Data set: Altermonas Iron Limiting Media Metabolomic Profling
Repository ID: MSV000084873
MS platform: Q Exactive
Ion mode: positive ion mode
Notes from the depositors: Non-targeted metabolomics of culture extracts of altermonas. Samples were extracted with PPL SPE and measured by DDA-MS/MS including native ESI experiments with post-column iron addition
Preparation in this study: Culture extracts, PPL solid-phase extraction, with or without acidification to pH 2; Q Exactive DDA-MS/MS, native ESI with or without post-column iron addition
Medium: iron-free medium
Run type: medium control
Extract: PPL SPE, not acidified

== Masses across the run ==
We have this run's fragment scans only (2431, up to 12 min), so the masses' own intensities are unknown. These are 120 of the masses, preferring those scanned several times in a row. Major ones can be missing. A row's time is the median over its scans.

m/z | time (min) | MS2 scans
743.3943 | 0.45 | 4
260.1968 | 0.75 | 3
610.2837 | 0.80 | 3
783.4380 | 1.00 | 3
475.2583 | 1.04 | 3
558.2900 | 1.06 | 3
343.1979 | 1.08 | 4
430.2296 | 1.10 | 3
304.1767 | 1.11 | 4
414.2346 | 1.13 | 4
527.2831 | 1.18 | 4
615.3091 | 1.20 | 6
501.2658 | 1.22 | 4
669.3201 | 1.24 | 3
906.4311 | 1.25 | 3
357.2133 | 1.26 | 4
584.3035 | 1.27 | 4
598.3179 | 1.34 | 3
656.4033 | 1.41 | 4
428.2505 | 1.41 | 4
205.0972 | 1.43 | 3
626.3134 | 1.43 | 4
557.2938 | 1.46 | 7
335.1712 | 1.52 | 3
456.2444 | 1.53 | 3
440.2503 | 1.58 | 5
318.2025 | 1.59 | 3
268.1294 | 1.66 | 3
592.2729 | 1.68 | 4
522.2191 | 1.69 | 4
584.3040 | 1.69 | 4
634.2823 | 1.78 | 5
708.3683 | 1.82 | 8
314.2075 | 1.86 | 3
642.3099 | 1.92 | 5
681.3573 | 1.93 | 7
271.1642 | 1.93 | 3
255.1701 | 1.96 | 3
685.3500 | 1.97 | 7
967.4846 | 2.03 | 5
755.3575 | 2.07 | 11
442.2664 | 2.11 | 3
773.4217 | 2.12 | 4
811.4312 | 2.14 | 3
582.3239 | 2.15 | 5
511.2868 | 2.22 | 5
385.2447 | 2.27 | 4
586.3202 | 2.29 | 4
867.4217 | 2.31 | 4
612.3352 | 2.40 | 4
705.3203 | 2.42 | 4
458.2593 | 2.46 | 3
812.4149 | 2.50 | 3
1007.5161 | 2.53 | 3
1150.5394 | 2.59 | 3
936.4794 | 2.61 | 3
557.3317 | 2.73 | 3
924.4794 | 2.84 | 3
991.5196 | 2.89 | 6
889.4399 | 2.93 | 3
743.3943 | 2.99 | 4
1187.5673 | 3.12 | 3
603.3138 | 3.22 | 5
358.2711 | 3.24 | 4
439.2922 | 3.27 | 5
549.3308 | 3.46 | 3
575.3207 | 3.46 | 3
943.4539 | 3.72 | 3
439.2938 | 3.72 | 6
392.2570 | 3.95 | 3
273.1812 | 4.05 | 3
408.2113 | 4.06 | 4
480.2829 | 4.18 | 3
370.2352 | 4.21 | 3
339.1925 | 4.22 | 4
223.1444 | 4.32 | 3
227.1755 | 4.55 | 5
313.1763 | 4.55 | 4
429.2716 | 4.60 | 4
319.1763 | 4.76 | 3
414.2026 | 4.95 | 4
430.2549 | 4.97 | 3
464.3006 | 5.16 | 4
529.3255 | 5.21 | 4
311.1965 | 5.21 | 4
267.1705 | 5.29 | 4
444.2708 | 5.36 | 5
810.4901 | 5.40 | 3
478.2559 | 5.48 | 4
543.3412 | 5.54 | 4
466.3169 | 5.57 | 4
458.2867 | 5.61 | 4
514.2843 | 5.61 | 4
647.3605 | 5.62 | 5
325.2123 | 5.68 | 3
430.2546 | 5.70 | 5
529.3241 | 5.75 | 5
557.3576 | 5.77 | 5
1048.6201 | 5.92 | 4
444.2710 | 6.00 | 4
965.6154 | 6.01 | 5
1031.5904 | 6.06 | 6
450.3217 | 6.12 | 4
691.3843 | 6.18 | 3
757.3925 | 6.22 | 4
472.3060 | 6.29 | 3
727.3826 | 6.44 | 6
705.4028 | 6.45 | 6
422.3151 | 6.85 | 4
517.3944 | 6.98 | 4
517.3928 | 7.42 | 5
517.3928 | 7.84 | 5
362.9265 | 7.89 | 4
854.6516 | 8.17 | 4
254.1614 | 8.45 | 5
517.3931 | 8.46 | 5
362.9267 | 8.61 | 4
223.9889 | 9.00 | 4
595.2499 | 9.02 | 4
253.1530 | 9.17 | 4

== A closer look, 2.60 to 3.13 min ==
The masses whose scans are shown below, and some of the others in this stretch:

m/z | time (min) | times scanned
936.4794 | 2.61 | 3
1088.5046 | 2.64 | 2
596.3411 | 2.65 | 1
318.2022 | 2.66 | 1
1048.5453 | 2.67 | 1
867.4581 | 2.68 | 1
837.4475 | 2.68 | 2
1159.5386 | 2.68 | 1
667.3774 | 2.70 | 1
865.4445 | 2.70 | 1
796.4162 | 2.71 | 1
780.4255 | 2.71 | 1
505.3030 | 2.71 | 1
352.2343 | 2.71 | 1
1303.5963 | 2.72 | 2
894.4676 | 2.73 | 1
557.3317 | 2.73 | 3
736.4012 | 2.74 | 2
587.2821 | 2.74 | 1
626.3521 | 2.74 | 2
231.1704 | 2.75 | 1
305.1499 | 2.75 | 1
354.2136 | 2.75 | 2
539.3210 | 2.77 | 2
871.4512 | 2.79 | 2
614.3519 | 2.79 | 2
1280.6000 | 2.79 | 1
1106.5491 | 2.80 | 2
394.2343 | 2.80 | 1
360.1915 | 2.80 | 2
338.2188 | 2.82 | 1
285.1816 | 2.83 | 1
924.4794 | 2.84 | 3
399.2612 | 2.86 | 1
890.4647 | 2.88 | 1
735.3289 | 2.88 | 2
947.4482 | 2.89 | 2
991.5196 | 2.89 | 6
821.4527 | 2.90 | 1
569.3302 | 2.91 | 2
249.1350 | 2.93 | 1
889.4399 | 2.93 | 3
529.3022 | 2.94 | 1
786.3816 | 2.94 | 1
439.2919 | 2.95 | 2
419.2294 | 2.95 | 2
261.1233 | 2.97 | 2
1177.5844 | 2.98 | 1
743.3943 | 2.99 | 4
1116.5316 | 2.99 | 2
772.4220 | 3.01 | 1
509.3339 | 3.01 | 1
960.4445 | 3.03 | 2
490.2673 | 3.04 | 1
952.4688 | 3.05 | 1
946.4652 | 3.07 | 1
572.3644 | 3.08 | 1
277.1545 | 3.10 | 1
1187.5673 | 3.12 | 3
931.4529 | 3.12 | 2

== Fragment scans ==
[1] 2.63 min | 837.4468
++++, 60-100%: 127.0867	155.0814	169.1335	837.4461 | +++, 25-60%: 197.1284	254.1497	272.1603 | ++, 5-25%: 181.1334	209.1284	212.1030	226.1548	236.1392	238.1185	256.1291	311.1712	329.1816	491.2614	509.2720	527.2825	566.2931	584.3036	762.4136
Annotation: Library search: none. No formula scored well. Fragments with one fitting formula: 127.0867 C6H11N2O+.

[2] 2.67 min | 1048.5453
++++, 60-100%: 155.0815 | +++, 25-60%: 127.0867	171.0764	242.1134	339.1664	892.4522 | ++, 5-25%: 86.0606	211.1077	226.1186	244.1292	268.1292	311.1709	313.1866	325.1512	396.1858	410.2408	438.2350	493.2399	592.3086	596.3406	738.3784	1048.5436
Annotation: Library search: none. No formula scored well. Fragments with one fitting formula: 171.0764 C7H11N2O3+, 155.0815 C7H11N2O2+, 127.0867 C6H11N2O+, 86.0606 C4H8NO+.

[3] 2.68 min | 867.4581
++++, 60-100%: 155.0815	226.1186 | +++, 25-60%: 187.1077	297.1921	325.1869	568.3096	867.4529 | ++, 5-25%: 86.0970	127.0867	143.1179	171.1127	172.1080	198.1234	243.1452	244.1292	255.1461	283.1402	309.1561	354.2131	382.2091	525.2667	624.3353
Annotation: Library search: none. No formula scored well. Fragments with one fitting formula: 172.1080 C7H14N3O2+, 155.0815 C7H11N2O2+, 143.1179 C7H15N2O+, 127.0867 C6H11N2O+, 86.0970 C5H12N+. Often a marker: 86.0970 (leucine or isoleucine immonium); isomers are possible.

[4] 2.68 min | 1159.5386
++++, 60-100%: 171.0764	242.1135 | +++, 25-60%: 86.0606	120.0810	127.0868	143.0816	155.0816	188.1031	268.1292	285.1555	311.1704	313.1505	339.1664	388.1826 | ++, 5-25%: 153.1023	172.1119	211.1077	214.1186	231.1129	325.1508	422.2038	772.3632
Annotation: Tentative composition C50H75N14O18+. Confidence 0.51.
Peak assignments:
  m/z 86.0606 C4H8NO+
  m/z 120.0810 C8H10N+
  m/z 127.0868 C6H11N2O+
  m/z 143.0816 C6H11N2O2+
  m/z 153.1023 C8H13N2O+
  m/z 155.0816 C7H11N2O2+
  m/z 171.0764 C7H11N2O3+
  m/z 172.1119 C12H14N+
  m/z 188.1031 C7H14N3O3+
  m/z 211.1077 C10H15N2O3+
  m/z 214.1186 C9H16N3O3+
  m/z 231.1129 C13H15N2O2+
  m/z 242.1135 C10H16N3O4+
  m/z 268.1292 C12H18N3O4+

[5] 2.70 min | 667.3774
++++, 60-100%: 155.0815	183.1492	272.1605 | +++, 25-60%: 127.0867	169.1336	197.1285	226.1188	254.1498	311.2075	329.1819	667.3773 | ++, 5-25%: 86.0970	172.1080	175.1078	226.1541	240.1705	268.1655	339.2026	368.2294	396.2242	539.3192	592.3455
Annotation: C30H51N8O9+; most likely C30H50N8O9 as [M+H]+. No structure assigned. Confidence 0.83.
Peak assignments:
  m/z 86.0970 C5H12N+
  m/z 127.0867 C6H11N2O+
  m/z 155.0815 C7H11N2O2+
  m/z 169.1336 C9H17N2O+
  m/z 172.1080 C7H14N3O2+
  m/z 175.1078 C7H15N2O3+
  m/z 183.1492 C10H19N2O+
  m/z 197.1285 C10H17N2O2+
  m/z 226.1188 C10H16N3O3+
  m/z 240.1705 C12H22N3O2+
  m/z 254.1498 C12H20N3O3+
  m/z 268.1655 C13H22N3O3+
  m/z 272.1605 C12H22N3O4+
  m/z 592.3455 C28H46N7O7+
  m/z 667.3773 C30H51N8O9+ precursor

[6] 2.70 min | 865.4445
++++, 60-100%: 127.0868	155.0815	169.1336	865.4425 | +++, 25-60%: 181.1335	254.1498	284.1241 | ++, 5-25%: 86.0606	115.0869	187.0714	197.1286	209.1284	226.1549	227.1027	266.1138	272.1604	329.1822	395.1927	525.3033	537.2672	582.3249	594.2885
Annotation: Tentative composition C38H61N10O13+. Confidence 0.57.
Peak assignments:
  m/z 86.0606 C4H8NO+
  m/z 115.0869 C5H11N2O+
  m/z 127.0868 C6H11N2O+
  m/z 155.0815 C7H11N2O2+
  m/z 169.1336 C9H17N2O+
  m/z 181.1335 C10H17N2O+
  m/z 187.0714 C7H11N2O4+
  m/z 197.1286 C10H17N2O2+
  m/z 209.1284 C11H17N2O2+
  m/z 226.1549 C11H20N3O2+
  m/z 227.1027 C10H15N2O4+
  m/z 254.1498 C12H20N3O3+
  m/z 272.1604 C12H22N3O4+
  m/z 284.1241 C12H18N3O5+
  m/z 865.4425 C38H61N10O13+ precursor

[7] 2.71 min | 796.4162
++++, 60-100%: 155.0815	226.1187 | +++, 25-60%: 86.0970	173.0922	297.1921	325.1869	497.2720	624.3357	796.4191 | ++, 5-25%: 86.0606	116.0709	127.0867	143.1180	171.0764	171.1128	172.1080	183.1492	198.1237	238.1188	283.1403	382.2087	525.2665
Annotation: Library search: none. No formula scored well. Fragments with one fitting formula: 173.0922 C7H13N2O3+, 172.1080 C7H14N3O2+, 171.0764 C7H11N2O3+, 155.0815 C7H11N2O2+, 143.1180 C7H15N2O+, 127.0867 C6H11N2O+, 116.0709 C5H10NO2+, 86.0970 C5H12N+, 86.0606 C4H8NO+. Often a marker: 86.0970 (leucine or isoleucine immonium); isomers are possible.

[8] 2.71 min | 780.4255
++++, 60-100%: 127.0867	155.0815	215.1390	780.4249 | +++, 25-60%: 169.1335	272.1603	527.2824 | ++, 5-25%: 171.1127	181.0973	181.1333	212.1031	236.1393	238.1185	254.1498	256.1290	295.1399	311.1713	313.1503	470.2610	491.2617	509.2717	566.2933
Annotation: C35H58N9O11+; most likely C35H57N9O11 as [M+H]+. No structure assigned. Confidence 0.78.
Peak assignments:
  m/z 127.0867 C6H11N2O+
  m/z 155.0815 C7H11N2O2+
  m/z 169.1335 C9H17N2O+
  m/z 171.1127 C8H15N2O2+
  m/z 181.0973 C9H13N2O2+
  m/z 181.1333 C10H17N2O+
  m/z 212.1031 C9H14N3O3+
  m/z 215.1390 C10H19N2O3+
  m/z 236.1393 C12H18N3O2+
  m/z 238.1185 C11H16N3O3+
  m/z 254.1498 C12H20N3O3+
  m/z 256.1290 C11H18N3O4+
  m/z 272.1603 C12H22N3O4+
  m/z 527.2824 C23H39N6O8+
  m/z 566.2933 C25H40N7O8+
  m/z 780.4249 C35H58N9O11+ precursor
Chance of each structure for C35H57N9O11 [M+H]+:
  CC(C)C(NC(=O)C1CCCN1C(=O)CNC(=O)C(NC(=O)C1CCCN1C(=O)CNC(=O)C(NC(=O)C1CCCN1C(=O)CN)C(C)C)C(C)O)C(=O)O (in silico), p=21%
  other, p=79%

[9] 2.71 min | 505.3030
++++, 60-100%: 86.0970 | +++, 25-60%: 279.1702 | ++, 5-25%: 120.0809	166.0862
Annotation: C26H41N4O6+; most likely C26H40N4O6 as [M+H]+. No structure assigned. Confidence 0.72.
Peak assignments:
  m/z 86.0970 C5H12N+
  m/z 120.0809 C8H10N+
  m/z 166.0862 C9H12NO2+
  m/z 279.1702 C15H23N2O3+

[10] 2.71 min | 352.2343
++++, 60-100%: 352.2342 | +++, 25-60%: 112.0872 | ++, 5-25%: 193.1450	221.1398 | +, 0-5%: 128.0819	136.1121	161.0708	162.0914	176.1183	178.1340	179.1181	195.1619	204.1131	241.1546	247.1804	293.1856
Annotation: The ion is C17H30N5O3+. Confidence 0.98.
Peak assignments:
  m/z 112.0872 C5H10N3+
  m/z 128.0819 C5H10N3O+
  m/z 136.1121 C9H14N+
  m/z 161.0708 C9H9N2O+
  m/z 162.0914 C10H12NO+
  m/z 176.1183 C10H14N3+
  m/z 178.1340 C10H16N3+
  m/z 179.1181 C10H15N2O+
  m/z 193.1450 C10H17N4+
  m/z 204.1131 C11H14N3O+
  m/z 241.1546 C12H21N2O3+
  m/z 247.1804 C15H23N2O+
  m/z 293.1856 C16H25N2O3+
  m/z 352.2342 C17H30N5O3+ precursor

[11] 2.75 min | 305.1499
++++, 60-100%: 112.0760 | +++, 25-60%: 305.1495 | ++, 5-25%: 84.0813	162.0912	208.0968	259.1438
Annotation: C16H21N2O4+; most likely C16H20N2O4 as [M+H]+. No structure assigned. Confidence 0.95. Likely class: Carboxylic acids and derivatives.
Peak assignments:
  m/z 84.0813 C5H10N+
  m/z 112.0760 C6H10NO+
  m/z 162.0912 C10H12NO+
  m/z 208.0968 C11H14NO3+
  m/z 259.1438 C15H19N2O2+
  m/z 305.1495 C16H21N2O4+ precursor
Chance of each structure for C16H20N2O4 [M+H]+:
  CC(=O)N1CCCC1C(=O)NC(Cc1ccccc1)C(=O)O, p=23%
  CC(=O)NC(Cc1ccccc1)C(=O)N1CCCC1C(=O)O, p=4%
  other, p=73%

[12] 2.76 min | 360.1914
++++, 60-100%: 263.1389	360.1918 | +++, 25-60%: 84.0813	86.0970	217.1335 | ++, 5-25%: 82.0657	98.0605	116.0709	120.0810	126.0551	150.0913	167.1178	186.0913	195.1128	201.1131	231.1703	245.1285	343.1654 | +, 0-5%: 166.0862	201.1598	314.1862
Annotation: C19H26N3O4+; most likely C19H25N3O4 as [M+H]+. No structure assigned. Confidence 0.92.
Peak assignments:
  m/z 82.0657 C5H8N+
  m/z 84.0813 C5H10N+
  m/z 86.0970 C5H12N+
  m/z 98.0605 C5H8NO+
  m/z 116.0709 C5H10NO2+
  m/z 120.0810 C8H10N+
  m/z 126.0551 C6H8NO2+
  m/z 150.0913 C9H12NO+
  m/z 166.0862 C9H12NO2+
  m/z 167.1178 C9H15N2O+
  m/z 186.0913 C12H12NO+
  m/z 195.1128 C10H15N2O2+
  m/z 201.1131 C10H17O4+
  m/z 201.1598 C10H21N2O2+
  m/z 217.1335 C13H17N2O+
  m/z 245.1285 C14H17N2O2+
  m/z 263.1389 C14H19N2O3+
  m/z 314.1862 C18H24N3O2+
  m/z 343.1654 C19H23N2O4+
  m/z 360.1918 C19H26N3O4+ precursor
Chance of each structure for C19H25N3O4 [M+H]+:
  Pro-Phe-Pro, O=C(NC(Cc1ccccc1)C(=O)N1CCCC1C(=O)O)C1CCCN1, p=45%
  other, p=55%

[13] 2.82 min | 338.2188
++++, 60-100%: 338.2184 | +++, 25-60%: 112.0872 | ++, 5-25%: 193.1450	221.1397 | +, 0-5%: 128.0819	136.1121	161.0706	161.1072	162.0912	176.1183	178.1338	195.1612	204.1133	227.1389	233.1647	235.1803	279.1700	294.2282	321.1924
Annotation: C16H28N5O3+; most likely C16H27N5O3 as [M+H]+. No structure assigned. Confidence 0.81.
Peak assignments:
  m/z 112.0872 C5H10N3+
  m/z 128.0819 C5H10N3O+
  m/z 136.1121 C9H14N+
  m/z 161.0706 C9H9N2O+
  m/z 161.1072 C10H13N2+
  m/z 162.0912 C10H12NO+
  m/z 176.1183 C10H14N3+
  m/z 178.1338 C10H16N3+
  m/z 193.1450 C10H17N4+
  m/z 195.1612 C10H19N4+
  m/z 204.1133 C11H14N3O+
  m/z 227.1389 C11H19N2O3+
  m/z 233.1647 C14H21N2O+
  m/z 235.1803 C14H23N2O+
  m/z 279.1700 C15H23N2O3+
  m/z 294.2282 C15H28N5O+
  m/z 321.1924 C16H25N4O3+
  m/z 338.2184 C16H28N5O3+ precursor
Chance of each structure for C16H27N5O3 [M+H]+:
  CC(C)C(NC(=O)C1CCCC(C2=CCN(C(=N)N)C2)N1)C(=O)O (in silico), p=10%
  other, p=90%

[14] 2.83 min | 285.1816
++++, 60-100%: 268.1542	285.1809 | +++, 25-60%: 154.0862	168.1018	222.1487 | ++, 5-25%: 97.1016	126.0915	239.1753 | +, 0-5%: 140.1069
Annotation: C14H25N2O4+; most likely C14H24N2O4 as [M+H]+. No structure assigned. Confidence 0.76.
Peak assignments:
  m/z 97.1016 C7H13+
  m/z 126.0915 C7H12NO+
  m/z 140.1069 C8H14NO+
  m/z 154.0862 C8H12NO2+
  m/z 168.1018 C9H14NO2+
  m/z 222.1487 C13H20NO2+
  m/z 239.1753 C13H23N2O2+
  m/z 268.1542 C14H22NO4+
  m/z 285.1809 C14H25N2O4+ precursor

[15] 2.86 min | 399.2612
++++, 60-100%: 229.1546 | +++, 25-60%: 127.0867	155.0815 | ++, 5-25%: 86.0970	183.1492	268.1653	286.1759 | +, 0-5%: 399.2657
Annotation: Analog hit: diprotin A | CCC(C)C(N)C(=O)N1CCCC1C(=O)NC(C(=O)O)C(C)CC | [M+H]+ | delta +57.0215 | +C2H3NO. 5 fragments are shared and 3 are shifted. So [M+H]+ of C19H34N4O5. Treat the relationship as a lead only.
Peak assignments:
  m/z 86.0970 C5H12N+
  m/z 127.0867 C6H11N2O+
  m/z 155.0815 C7H11N2O2+
  m/z 183.1492 C10H19N2O+
  m/z 229.1546 C11H21N2O3+
  m/z 268.1653 C13H22N3O3+
  m/z 286.1759 C13H24N3O4+

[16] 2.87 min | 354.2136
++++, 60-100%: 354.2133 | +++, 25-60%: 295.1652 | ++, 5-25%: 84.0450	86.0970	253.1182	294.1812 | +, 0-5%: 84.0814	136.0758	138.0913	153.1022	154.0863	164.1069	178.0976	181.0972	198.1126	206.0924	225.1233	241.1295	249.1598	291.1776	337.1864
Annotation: C16H28N5O4+; most likely C16H27N5O4 as [M+H]+. No structure assigned. Confidence 0.87.
Peak assignments:
  m/z 84.0450 C4H6NO+
  m/z 84.0814 C5H10N+
  m/z 86.0970 C5H12N+
  m/z 136.0758 C8H10NO+
  m/z 138.0913 C8H12NO+
  m/z 153.1022 C8H13N2O+
  m/z 154.0863 C8H12NO2+
  m/z 164.1069 C10H14NO+
  m/z 178.0976 C9H12N3O+
  m/z 181.0972 C9H13N2O2+
  m/z 198.1126 C10H16NO3+
  m/z 206.0924 C10H12N3O2+
  m/z 225.1233 C11H17N2O3+
  m/z 241.1295 C10H17N4O3+
  m/z 249.1598 C14H21N2O2+
  m/z 253.1182 C12H17N2O4+
  m/z 294.1812 C15H24N3O3+
  m/z 295.1652 C15H23N2O4+
  m/z 337.1864 C16H25N4O4+
  m/z 354.2133 C16H28N5O4+ precursor

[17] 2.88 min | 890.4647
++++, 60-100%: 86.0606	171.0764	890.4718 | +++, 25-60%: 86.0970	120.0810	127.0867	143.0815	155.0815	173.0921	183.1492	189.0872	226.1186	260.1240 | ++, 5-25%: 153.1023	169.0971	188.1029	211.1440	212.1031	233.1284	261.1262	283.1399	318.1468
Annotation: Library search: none. No formula scored well. Fragments with one fitting formula: 173.0921 C7H13N2O3+, 171.0764 C7H11N2O3+, 155.0815 C7H11N2O2+, 153.1023 C8H13N2O+, 143.0815 C6H11N2O2+, 127.0867 C6H11N2O+, 120.0810 C8H10N+, 86.0970 C5H12N+, 86.0606 C4H8NO+. Often a marker: 120.0810 (phenylalanine immonium), 86.0970 (leucine or isoleucine immonium); isomers are possible.

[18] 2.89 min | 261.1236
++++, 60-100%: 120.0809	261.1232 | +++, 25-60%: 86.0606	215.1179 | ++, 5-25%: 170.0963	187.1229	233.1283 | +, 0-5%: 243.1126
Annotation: Formula C14H16N2O3, ion [M+H]+. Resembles cyclo(-L-Phe-D-6-Hyp) (O=C1C(Cc2ccccc2)NC(=O)C2(O)CCCN12) but not peak for peak; possibly an isomer.
Peak assignments:
  m/z 86.0606 C4H8NO+
  m/z 120.0809 C8H10N+
  m/z 170.0963 C12H12N+
  m/z 187.1229 C12H15N2+
  m/z 215.1179 C13H15N2O+
  m/z 261.1232 C14H17N2O3+ precursor

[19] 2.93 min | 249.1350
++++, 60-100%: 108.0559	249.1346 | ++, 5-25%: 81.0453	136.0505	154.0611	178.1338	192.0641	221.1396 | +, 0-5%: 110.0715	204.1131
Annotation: C12H17N4O2+; most likely C12H16N4O2 as [M+H]+. No structure assigned. Confidence 0.99.
Peak assignments:
  m/z 81.0453 C4H5N2+
  m/z 108.0559 C5H6N3+
  m/z 110.0715 C5H8N3+
  m/z 136.0505 C6H6N3O+
  m/z 154.0611 C6H8N3O2+
  m/z 178.1338 C10H16N3+
  m/z 204.1131 C11H14N3O+
  m/z 249.1346 C12H17N4O2+ precursor
Chance of each structure for C12H16N4O2 [M+H]+:
  JBIR-74, CCC(C)C1NC(=O)C(=Cc2cnc[nH]2)NC1=O, p=34%
  CC(C)CC1NC(=O)C(=Cc2c[nH]cn2)NC1=O (in silico), p=7%
  other, p=59%

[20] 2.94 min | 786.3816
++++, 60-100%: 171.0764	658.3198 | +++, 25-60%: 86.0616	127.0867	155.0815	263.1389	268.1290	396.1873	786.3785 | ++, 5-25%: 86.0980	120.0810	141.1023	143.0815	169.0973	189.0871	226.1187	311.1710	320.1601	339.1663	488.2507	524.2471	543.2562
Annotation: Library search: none. No formula scored well. Fragments with one fitting formula: 171.0764 C7H11N2O3+, 169.0973 C8H13N2O2+, 155.0815 C7H11N2O2+, 143.0815 C6H11N2O2+, 141.1023 C7H13N2O+, 127.0867 C6H11N2O+, 120.0810 C8H10N+.

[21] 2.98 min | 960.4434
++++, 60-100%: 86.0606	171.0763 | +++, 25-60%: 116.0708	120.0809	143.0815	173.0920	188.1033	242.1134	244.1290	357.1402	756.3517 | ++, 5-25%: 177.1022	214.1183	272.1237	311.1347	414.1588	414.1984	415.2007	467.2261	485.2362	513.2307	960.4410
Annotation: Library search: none. No formula scored well. Fragments with one fitting formula: 173.0920 C7H13N2O3+, 171.0763 C7H11N2O3+, 143.0815 C6H11N2O2+, 120.0809 C8H10N+, 116.0708 C5H10NO2+, 86.0606 C4H8NO+. Often a marker: 120.0809 (phenylalanine immonium); isomers are possible.

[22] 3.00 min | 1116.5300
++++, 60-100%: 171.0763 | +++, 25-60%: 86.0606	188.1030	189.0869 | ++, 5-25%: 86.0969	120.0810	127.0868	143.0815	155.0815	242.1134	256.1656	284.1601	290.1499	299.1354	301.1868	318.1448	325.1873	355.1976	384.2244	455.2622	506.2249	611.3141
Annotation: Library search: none. No formula scored well. Fragments with one fitting formula: 171.0763 C7H11N2O3+, 155.0815 C7H11N2O2+, 143.0815 C6H11N2O2+, 127.0868 C6H11N2O+, 120.0810 C8H10N+, 86.0969 C5H12N+, 86.0606 C4H8NO+. Often a marker: 120.0810 (phenylalanine immonium), 86.0969 (leucine or isoleucine immonium); isomers are possible.

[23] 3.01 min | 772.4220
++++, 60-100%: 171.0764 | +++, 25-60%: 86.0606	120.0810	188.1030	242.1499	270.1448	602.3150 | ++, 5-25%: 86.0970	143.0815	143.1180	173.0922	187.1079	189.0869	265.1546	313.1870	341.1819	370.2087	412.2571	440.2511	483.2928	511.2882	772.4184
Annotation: C33H58N9O12+; most likely C33H57N9O12 as [M+H]+. No structure assigned. Confidence 0.80.
Peak assignments:
  m/z 86.0606 C4H8NO+
  m/z 86.0970 C5H12N+
  m/z 120.0810 C8H10N+
  m/z 143.0815 C6H11N2O2+
  m/z 143.1180 C7H15N2O+
  m/z 171.0764 C7H11N2O3+
  m/z 173.0922 C7H13N2O3+
  m/z 187.1079 C8H15N2O3+
  m/z 188.1030 C7H14N3O3+
  m/z 189.0869 C7H13N2O4+
  m/z 242.1499 C11H20N3O3+
  m/z 265.1546 C14H21N2O3+
  m/z 270.1448 C12H20N3O4+
  m/z 772.4184 C33H58N9O12+ precursor

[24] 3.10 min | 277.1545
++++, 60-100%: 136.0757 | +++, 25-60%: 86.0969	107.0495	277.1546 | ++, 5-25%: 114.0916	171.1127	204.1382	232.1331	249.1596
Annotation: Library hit: Cyclo(Tyr-Leu); C15H20N2O3; [M+H]+; CC(C)CC1NC(=O)C(Cc2ccc(O)cc2)NC1=O. A positional isomer or stereoisomer could give the same spectrum.
Peak assignments:
  m/z 86.0969 C5H12N+
  m/z 107.0495 C7H7O+
  m/z 114.0916 C6H12NO+
  m/z 136.0757 C8H10NO+
  m/z 171.1127 C8H15N2O2+
  m/z 204.1382 C13H18NO+
  m/z 232.1331 C14H18NO2+
  m/z 249.1596 C14H21N2O2+
  m/z 277.1546 C15H21N2O3+ precursor

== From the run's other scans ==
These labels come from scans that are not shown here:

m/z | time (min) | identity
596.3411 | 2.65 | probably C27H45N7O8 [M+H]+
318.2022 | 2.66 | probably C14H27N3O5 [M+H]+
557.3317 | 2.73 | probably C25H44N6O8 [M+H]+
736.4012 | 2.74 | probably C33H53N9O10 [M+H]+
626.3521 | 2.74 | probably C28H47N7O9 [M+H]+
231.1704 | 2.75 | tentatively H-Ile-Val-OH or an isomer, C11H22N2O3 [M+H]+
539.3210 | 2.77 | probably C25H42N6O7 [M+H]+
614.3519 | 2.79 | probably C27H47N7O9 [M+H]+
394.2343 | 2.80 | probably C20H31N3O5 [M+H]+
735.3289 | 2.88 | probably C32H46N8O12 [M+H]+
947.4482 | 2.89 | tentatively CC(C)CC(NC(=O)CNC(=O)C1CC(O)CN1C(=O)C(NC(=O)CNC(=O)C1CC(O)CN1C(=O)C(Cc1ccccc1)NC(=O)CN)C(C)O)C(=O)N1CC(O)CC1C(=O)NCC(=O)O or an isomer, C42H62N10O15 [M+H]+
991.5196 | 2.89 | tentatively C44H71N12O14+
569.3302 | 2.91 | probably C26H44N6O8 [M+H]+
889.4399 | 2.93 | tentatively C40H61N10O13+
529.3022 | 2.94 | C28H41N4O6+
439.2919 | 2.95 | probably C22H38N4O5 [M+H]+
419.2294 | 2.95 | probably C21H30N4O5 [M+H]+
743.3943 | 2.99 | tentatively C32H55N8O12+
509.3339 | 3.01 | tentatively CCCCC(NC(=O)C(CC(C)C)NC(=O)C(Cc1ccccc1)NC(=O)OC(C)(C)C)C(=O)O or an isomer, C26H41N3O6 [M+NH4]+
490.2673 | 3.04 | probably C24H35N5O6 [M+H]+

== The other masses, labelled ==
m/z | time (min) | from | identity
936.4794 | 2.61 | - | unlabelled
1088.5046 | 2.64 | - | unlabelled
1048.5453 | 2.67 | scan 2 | unlabelled
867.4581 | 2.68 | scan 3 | unlabelled
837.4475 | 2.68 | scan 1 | unlabelled
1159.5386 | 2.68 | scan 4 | tentatively C50H75N14O18+
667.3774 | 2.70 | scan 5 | probably C30H50N8O9 [M+H]+
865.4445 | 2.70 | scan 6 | tentatively C38H61N10O13+
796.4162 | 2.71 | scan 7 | unlabelled
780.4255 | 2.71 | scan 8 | probably C35H57N9O11 [M+H]+
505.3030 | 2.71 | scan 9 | probably C26H40N4O6 [M+H]+
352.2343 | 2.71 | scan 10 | C17H30N5O3+
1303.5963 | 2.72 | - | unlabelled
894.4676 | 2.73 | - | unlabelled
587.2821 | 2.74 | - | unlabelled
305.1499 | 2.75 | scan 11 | probably C16H20N2O4 [M+H]+
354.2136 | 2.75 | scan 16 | probably C16H27N5O4 [M+H]+
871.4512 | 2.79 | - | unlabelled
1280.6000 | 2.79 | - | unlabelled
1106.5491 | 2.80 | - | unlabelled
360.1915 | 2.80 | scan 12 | probably C19H25N3O4 [M+H]+
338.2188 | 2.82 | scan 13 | probably C16H27N5O3 [M+H]+
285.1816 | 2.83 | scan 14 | probably C14H24N2O4 [M+H]+
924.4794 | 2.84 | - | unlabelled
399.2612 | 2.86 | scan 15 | probably C19H34N4O5 [M+H]+
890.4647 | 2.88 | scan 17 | unlabelled
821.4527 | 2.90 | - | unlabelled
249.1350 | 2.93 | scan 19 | probably C12H16N4O2 [M+H]+
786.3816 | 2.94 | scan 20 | unlabelled
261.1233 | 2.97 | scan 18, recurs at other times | tentatively cyclo(-L-Phe-D-6-Hyp) or an isomer, C14H16N2O3 [M+H]+ (perhaps background, or a peak's tail)
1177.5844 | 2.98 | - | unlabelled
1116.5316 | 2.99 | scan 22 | unlabelled
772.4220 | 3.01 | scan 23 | probably C33H57N9O12 [M+H]+
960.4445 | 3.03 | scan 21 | unlabelled
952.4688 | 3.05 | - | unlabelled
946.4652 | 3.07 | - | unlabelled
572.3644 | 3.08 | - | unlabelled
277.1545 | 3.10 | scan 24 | putatively Cyclo(Tyr-Leu) or an isomer, C15H20N2O3 [M+H]+
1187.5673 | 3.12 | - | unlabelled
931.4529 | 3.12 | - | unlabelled